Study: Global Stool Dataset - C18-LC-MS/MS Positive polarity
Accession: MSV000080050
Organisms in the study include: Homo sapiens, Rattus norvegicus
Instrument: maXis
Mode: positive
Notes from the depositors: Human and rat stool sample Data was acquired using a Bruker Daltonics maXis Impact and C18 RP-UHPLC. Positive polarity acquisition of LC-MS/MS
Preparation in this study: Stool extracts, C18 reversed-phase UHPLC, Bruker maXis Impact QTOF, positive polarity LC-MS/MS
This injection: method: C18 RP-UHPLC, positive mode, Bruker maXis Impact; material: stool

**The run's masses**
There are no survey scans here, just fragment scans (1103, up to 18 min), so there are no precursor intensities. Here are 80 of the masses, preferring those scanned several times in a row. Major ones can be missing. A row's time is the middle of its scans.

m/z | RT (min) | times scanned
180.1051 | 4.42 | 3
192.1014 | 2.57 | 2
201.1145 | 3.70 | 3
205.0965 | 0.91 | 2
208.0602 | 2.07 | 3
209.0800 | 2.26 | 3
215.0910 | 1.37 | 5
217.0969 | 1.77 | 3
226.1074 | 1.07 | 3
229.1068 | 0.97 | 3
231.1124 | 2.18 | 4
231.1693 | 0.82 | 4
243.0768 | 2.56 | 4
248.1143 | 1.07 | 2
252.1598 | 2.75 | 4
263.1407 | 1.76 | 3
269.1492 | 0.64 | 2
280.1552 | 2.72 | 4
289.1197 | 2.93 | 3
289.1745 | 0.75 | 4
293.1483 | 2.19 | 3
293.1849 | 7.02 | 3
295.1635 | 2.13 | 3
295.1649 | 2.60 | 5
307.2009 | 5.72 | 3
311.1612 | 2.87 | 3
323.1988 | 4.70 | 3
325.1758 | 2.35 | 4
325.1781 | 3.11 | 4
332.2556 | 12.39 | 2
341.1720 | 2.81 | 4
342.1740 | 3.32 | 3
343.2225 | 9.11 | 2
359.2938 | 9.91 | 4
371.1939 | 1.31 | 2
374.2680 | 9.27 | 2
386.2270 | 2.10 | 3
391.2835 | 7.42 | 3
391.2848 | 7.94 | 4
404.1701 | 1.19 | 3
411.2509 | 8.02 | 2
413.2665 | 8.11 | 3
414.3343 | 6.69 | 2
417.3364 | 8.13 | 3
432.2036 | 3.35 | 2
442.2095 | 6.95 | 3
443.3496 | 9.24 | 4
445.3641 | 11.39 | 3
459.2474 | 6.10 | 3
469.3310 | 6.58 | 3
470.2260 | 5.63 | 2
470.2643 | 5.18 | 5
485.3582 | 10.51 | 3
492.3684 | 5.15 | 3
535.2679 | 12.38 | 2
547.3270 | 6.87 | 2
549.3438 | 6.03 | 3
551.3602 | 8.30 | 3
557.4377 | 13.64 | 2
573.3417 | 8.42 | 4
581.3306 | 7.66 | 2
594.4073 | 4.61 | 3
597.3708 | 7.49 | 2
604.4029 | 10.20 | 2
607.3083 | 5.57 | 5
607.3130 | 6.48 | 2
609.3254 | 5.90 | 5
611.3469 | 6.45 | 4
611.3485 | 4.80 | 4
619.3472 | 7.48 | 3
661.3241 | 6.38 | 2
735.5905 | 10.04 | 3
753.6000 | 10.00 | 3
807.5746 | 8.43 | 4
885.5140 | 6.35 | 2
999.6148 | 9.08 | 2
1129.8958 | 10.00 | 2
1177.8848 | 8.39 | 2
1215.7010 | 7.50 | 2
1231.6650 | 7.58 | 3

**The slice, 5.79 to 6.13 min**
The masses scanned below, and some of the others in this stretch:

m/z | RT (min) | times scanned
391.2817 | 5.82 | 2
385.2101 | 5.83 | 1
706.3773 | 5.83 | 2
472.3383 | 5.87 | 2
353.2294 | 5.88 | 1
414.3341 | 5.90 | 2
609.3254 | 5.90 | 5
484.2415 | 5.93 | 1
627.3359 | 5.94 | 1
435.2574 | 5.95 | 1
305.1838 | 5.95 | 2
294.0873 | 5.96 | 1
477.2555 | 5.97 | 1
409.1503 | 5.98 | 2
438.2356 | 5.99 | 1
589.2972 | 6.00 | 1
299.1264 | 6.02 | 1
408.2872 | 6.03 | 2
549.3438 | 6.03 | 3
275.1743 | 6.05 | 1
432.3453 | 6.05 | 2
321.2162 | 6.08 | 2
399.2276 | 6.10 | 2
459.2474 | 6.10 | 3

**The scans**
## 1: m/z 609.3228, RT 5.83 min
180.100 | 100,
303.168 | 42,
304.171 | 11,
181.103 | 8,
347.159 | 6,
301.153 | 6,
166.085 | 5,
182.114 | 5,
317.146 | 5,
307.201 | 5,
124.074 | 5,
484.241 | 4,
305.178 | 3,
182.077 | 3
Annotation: C33H45N4O7+; most likely C33H44N4O7 as [M+H]+. No structure assigned. Class: Tetrapyrroles and derivatives.
Assigned peaks: 166.085: C9H12NO2+ | 182.114: C5H16N3O4+ | 301.153: C17H21N2O3+

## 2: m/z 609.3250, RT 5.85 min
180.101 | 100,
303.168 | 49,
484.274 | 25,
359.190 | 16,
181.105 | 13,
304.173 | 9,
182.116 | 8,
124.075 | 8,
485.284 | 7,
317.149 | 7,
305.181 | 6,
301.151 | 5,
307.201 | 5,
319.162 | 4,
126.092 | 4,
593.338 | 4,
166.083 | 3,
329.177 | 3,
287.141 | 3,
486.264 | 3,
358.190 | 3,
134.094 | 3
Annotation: C33H45N4O7+; most likely C33H44N4O7 as [M+H]+. No structure assigned. Class: Tetrapyrroles and derivatives.
Assigned peaks: 124.075: C7H10NO+ | 182.116: C10H16NO2+ | 359.190: C15H27N4O6+ | 484.274: C27H38N3O5+ (C6H7NO2 lost)
Structure candidates for C33H44N4O7 [M+H]+, most likely first: CCC1=C(C)C(Cc2[nH]c(Cc3[nH]c(CC4NC(=O)C(C)=C4CCO)c(C)c3CCC(=O)O)c(CCC(=O)O)c2C)NC1=O (22%) | CC=C1C(=O)NC(Cc2[nH]c(Cc3[nH]c(=CC4NC(=O)C(C)C4CC)c(=CO)c3CCC(=O)O)c(CCC(=O)O)c2C)C1C (5%) | CCC1C(=O)NC(Cc2[nH]c(Cc3[nH]c(C=C4NC(=O)C(C)C4CC)c(C)c3CCC(=O)O)c(CCC(=O)O)c2C)C1=CO (4%) | CC=C1C(=O)NC(Cc2[nH]c(Cc3[nH]c(C=C4C(CC)C(C)C5(O)ON45)c(C)c3CCC(=O)O)c(CCC(=O)O)c2C)C1C (3%) | not listed (66%)

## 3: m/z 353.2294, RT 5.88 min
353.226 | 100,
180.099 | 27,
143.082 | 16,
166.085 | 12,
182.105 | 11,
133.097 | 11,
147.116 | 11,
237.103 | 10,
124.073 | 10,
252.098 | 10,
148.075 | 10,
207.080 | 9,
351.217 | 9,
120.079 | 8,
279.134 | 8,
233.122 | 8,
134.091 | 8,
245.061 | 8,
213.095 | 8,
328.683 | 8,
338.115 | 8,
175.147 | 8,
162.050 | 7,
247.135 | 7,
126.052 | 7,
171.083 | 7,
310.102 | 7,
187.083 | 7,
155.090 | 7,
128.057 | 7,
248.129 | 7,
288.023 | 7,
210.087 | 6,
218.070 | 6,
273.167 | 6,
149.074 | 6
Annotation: Tentative composition C18H34NaO5+. Another ion of the same compound would help confirm this.

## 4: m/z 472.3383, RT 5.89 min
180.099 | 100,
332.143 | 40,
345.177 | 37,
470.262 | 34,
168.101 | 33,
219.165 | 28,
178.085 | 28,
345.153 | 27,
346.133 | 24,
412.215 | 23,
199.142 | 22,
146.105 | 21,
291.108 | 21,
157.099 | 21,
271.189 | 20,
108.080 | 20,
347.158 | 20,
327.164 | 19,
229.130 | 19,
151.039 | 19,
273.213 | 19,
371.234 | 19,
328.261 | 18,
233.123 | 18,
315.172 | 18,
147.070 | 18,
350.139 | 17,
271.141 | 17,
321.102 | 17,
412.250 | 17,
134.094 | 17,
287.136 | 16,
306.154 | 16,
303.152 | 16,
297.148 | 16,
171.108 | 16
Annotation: Tentative composition C29H46NO4+. This scan alone may not settle the call. Much of the strong signal is not assigned to this ion.

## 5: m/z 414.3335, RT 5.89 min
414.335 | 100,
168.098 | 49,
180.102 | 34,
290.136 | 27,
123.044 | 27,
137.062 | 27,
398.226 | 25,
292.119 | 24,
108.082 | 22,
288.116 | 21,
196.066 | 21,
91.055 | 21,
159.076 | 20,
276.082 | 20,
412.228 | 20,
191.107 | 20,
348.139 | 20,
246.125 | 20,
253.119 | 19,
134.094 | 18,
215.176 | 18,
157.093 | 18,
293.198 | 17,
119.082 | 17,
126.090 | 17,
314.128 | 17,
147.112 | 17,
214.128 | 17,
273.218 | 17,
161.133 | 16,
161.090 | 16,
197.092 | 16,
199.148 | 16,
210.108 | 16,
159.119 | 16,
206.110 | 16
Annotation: Tentative composition C27H44NO2+. This scan alone may not settle the call. Much of the strong signal is not assigned to this ion.

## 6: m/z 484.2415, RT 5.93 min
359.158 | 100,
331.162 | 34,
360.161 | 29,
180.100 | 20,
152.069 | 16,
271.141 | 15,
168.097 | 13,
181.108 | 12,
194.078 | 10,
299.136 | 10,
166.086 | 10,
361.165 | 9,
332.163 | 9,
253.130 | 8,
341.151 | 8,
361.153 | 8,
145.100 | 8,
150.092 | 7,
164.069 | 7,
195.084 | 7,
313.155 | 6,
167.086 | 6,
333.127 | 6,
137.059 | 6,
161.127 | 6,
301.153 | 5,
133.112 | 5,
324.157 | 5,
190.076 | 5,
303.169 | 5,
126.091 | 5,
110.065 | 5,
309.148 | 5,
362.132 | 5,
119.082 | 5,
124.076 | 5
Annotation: C26H34N3O6+; most likely C26H33N3O6 as [M+H]+. No structure assigned. Class: Tetrapyrroles and derivatives.
Assigned peaks: 119.082: C4H11N2O2+ | 124.076: C7H10NO+ | 126.091: C7H12NO+ | 137.059: C8H9O2+ | 145.100: C11H13+ | 150.092: C9H12NO+ | 152.069: C8H10NO2+ | 161.127: C7H17N2O2+ | 164.069: C9H10NO2+ | 166.086: C9H12NO2+ | 167.086: C13H11+ | 168.097: C4H14N3O4+ | 181.108: C7H17O5+ | 253.130: C16H17N2O+ | 271.141: C16H19N2O2+ | 299.136: C17H19N2O3+ (C9H15NO3 lost) | 301.153: C17H21N2O3+ (C9H13NO3 lost) | 309.148: C20H21O3+ (C6H13N3O3 lost) | 331.162: C18H23N2O4+ (C8H11NO2 lost) | 359.158: C19H23N2O5+ (C7H11NO lost) | 362.132: C17H20N3O6+ (C9H14 lost)

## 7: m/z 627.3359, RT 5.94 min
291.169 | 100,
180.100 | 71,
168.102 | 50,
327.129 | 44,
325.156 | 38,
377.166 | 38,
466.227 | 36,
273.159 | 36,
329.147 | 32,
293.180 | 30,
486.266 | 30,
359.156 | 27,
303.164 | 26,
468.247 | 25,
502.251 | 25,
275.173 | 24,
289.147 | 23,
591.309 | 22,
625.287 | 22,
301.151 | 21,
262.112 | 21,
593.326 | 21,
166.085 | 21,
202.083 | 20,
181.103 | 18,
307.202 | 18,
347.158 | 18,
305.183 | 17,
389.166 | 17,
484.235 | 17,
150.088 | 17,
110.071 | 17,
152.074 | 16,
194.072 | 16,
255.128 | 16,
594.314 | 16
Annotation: Tentative composition C33H47N4O8+. Another ion of the same compound would help confirm this.
Assigned peaks: 110.071: C5H8N3+ | 150.088: C4H12N3O3+ | 166.085: C9H12NO2+ | 168.102: C9H14NO2+ | 255.128: C7H19N4O6+ | 273.159: C16H21N2O2+ | 275.173: C16H23N2O2+ | 291.169: C16H23N2O3+ | 293.180: C11H25N4O5+ | 303.164: C12H23N4O5+ | 466.227: C26H32N3O5+ (C7H15NO3 lost) | 484.235: C27H34NO7+ (C6H13N3O lost) | 591.309: C33H43N4O6+ (2 H2O lost)

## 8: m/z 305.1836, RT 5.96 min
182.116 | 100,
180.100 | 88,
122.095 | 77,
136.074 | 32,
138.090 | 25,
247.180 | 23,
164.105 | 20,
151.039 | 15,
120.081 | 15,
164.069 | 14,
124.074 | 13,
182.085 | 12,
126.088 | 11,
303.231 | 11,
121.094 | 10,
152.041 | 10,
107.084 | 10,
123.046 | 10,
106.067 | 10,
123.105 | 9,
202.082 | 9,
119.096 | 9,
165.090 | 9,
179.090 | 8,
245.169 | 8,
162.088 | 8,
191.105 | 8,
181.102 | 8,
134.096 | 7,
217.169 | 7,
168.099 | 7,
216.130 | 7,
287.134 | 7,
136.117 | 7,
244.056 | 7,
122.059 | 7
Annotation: Ranked ion formulas (unconfirmed): C17H25N2O3+ 0.22.

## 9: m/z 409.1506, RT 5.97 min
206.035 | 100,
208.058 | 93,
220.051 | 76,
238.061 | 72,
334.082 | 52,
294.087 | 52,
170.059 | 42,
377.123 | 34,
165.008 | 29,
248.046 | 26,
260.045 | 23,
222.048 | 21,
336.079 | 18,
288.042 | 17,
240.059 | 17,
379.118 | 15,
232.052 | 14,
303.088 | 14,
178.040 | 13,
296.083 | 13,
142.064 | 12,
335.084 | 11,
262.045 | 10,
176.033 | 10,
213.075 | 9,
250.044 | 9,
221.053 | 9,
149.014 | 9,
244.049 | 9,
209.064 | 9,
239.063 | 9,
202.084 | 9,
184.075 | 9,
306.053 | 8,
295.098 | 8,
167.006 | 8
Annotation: amlodipine, CCOC(=O)C1=C(COCCN)NC(C)=C(C(=O)OC)C1c1ccccc1Cl; C20H25ClN2O5, [M+H]+. No standard was run.
Assigned peaks: 142.064: C10H8N+ | 149.014: C9H6Cl+ | 165.008: C9H6ClO+ | 176.033: C9H6NO3+ | 178.040: C10H9ClN+ | 184.075: C12H10NO+ | 202.084: C12H12NO2+ | 206.035: C11H9ClNO+ | 208.058: C10H10NO4+ | 220.051: C12H11ClNO+ (C8H15NO4 lost) | 232.052: C13H11ClNO+ (C7H15NO4 lost) | 238.061: C12H13ClNO2+ (C8H13NO3 lost) | 248.046: C13H11ClNO2+ (C7H15NO3 lost) | 250.044: C9H13ClNO5+ (C11H13N lost) | 260.045: C14H11ClNO2+ (C6H15NO3 lost) | 262.045: C10H13ClNO5+ (C10H13N lost) | 294.087: C15H17ClNO3+ (C5H9NO2 lost) | 295.098: C18H16ClN2+ | 296.083: C18H15ClNO+ | 303.088: C16H16ClN2O2+ (C4H10O3 lost) | 306.053: C15H13ClNO4+ (C5H13NO lost) | 334.082: C17H17ClNO4+ from *C1=C(C(=O)OCC)C(c2ccccc2Cl)C(C(=O)OC)=C(C)N1 | 377.123: C19H22ClN2O4+ (CH4O lost)
Structure candidates for C20H25ClN2O5 [M+H]+, most likely first: amlodipine, CCOC(=O)C1=C(COCCN)NC(C)=C(C(=O)OC)C1c1ccccc1Cl (97%) | not listed (3%)

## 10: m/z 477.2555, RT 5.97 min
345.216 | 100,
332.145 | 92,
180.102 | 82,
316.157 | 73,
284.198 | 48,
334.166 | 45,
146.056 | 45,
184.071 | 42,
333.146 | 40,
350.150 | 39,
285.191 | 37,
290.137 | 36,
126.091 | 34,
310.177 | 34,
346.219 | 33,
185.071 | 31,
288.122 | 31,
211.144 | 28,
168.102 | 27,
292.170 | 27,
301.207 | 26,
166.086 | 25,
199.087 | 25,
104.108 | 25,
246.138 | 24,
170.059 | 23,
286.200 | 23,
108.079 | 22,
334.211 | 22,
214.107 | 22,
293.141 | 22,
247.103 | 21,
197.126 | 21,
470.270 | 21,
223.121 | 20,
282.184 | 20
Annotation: Precursor loses C5H8O4 to 345.216. Fragments with one fitting formula: 104.108 C5H14NO+.

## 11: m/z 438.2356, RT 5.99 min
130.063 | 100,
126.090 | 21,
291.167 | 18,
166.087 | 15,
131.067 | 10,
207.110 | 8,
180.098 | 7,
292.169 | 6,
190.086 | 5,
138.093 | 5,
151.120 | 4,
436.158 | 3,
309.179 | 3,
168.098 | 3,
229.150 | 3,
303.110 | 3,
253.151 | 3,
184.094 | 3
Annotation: C25H32N3O4+; most likely C25H31N3O4 as [M+H]+. No structure assigned.
Assigned peaks: 126.090: C7H12NO+ | 130.063: C9H8N+ | 166.087: C9H12NO2+ | 190.086: C11H12NO2+ | 207.110: C11H15N2O2+ | 291.167: C16H23N2O3+ (C9H9NO lost)

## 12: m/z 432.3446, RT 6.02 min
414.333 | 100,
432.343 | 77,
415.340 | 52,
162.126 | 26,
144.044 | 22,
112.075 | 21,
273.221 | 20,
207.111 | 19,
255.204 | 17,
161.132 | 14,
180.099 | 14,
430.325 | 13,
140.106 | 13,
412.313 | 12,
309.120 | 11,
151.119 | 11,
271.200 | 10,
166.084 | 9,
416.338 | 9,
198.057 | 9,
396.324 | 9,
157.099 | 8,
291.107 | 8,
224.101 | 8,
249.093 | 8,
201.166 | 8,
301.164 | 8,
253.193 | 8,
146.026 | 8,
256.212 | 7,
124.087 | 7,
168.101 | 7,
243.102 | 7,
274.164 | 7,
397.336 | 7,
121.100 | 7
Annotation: Tentative composition C27H46NO3+.
Assigned peaks: 112.075: C6H10NO+ | 121.100: C9H13+ | 140.106: C8H14NO+ | 144.044: C9H6NO+ | 157.099: C12H13+ | 161.132: C12H17+ | 162.126: C11H16N+ | 166.084: C9H12NO2+ | 168.101: C9H14NO2+ | 273.221: C19H29O+ (C8H17NO2 lost) | 396.324: C27H42NO+ (2 H2O lost) | 414.333: C27H44NO2+ (H2O lost) | 432.343: C27H46NO3+ (precursor)

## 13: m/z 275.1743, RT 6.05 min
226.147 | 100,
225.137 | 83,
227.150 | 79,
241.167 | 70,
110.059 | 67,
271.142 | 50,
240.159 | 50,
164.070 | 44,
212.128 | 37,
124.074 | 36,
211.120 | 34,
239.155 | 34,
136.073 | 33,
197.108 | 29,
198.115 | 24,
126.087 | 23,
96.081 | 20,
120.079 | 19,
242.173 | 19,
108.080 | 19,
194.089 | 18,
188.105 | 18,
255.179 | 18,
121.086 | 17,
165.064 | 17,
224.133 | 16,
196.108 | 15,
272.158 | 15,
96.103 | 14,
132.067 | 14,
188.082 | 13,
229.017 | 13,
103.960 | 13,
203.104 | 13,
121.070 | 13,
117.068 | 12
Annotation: Likely calcium adduct ion: CaC13H28N2Na+.

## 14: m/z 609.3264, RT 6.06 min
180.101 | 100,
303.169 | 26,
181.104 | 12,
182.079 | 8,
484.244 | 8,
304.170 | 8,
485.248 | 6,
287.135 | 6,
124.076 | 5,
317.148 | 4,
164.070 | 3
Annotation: C33H45N4O7+; most likely C33H44N4O7 as [M+H]+. No structure assigned. Class: Tetrapyrroles and derivatives.
Assigned peaks: 124.076: C7H10NO+ | 485.248: C28H37O7+ (C5H8N4 lost)

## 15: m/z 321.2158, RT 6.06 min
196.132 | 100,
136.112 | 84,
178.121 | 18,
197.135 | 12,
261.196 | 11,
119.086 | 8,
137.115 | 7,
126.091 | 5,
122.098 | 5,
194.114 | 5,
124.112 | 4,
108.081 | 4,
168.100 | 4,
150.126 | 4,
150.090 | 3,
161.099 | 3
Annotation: Tentative composition C18H29N2O3+.
Assigned peaks: 108.081: C7H10N+ | 119.086: C9H11+ | 124.112: C8H14N+ (C10H15NO3 lost) | 126.091: C7H12NO+ (C11H17NO2 lost) | 136.112: C9H14N+ (C9H15NO3 lost) | 178.121: C11H16NO+ (C7H13NO2 lost) | 196.132: C11H18NO2+ (C7H11NO lost) | 261.196: C16H25N2O+ (C2H4O2 lost)

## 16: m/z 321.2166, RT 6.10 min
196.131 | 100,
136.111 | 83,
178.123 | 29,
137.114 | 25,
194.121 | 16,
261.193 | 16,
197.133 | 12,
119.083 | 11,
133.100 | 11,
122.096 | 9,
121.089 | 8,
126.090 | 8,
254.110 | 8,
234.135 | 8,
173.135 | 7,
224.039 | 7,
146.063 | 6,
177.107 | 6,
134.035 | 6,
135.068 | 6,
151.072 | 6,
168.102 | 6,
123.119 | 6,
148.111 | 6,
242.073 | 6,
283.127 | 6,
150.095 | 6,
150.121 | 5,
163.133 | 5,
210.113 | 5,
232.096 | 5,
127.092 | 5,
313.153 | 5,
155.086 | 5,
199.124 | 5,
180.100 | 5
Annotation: Tentative composition C18H29N2O3+.
Assigned peaks: 119.083: C9H11+ | 122.096: C8H12N+ (C10H17NO3 lost) | 126.090: C7H12NO+ (C11H17NO2 lost) | 133.100: C10H13+ (C8H16N2O3 lost) | 136.111: C9H14N+ (C9H15NO3 lost) | 148.111: C10H14N+ (C8H15NO3 lost) | 155.086: C12H11+ | 163.133: C8H19O3+ (C10H10N2 lost) | 168.102: C9H14NO2+ (C9H15NO lost) | 178.123: C11H16NO+ (C7H13NO2 lost) | 196.131: C11H18NO2+ (C7H11NO lost) | 210.113: C11H16NO3+ (C7H13N lost) | 261.193: C16H25N2O+ (C2H4O2 lost)

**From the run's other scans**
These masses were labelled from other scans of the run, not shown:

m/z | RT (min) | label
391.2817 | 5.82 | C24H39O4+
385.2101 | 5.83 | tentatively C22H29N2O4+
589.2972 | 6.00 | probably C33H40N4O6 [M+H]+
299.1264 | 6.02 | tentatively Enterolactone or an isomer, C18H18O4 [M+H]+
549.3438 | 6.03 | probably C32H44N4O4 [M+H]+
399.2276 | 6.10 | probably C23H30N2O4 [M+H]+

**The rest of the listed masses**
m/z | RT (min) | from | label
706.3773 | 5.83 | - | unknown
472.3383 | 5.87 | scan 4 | tentatively C29H46NO4+ (the spectrum may be mixed)
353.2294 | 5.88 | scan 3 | tentatively C18H34NaO5+
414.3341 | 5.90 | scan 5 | tentatively C27H44NO2+ (the spectrum may be mixed)
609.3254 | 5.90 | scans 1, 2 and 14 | probably C33H44N4O7 [M+H]+
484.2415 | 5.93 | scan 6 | probably C26H33N3O6 [M+H]+
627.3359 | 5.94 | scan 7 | tentatively C33H47N4O8+
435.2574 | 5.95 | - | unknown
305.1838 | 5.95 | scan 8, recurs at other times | unknown (perhaps background, or a peak's tail)
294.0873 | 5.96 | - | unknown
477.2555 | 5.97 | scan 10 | unknown
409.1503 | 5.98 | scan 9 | amlodipine, C20H25ClN2O5 [M+H]+
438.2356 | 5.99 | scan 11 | probably C25H31N3O4 [M+H]+
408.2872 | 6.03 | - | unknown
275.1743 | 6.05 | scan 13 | probably a calcium adduct ion
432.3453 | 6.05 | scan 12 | tentatively C27H46NO3+
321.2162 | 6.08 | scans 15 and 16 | tentatively C18H29N2O3+
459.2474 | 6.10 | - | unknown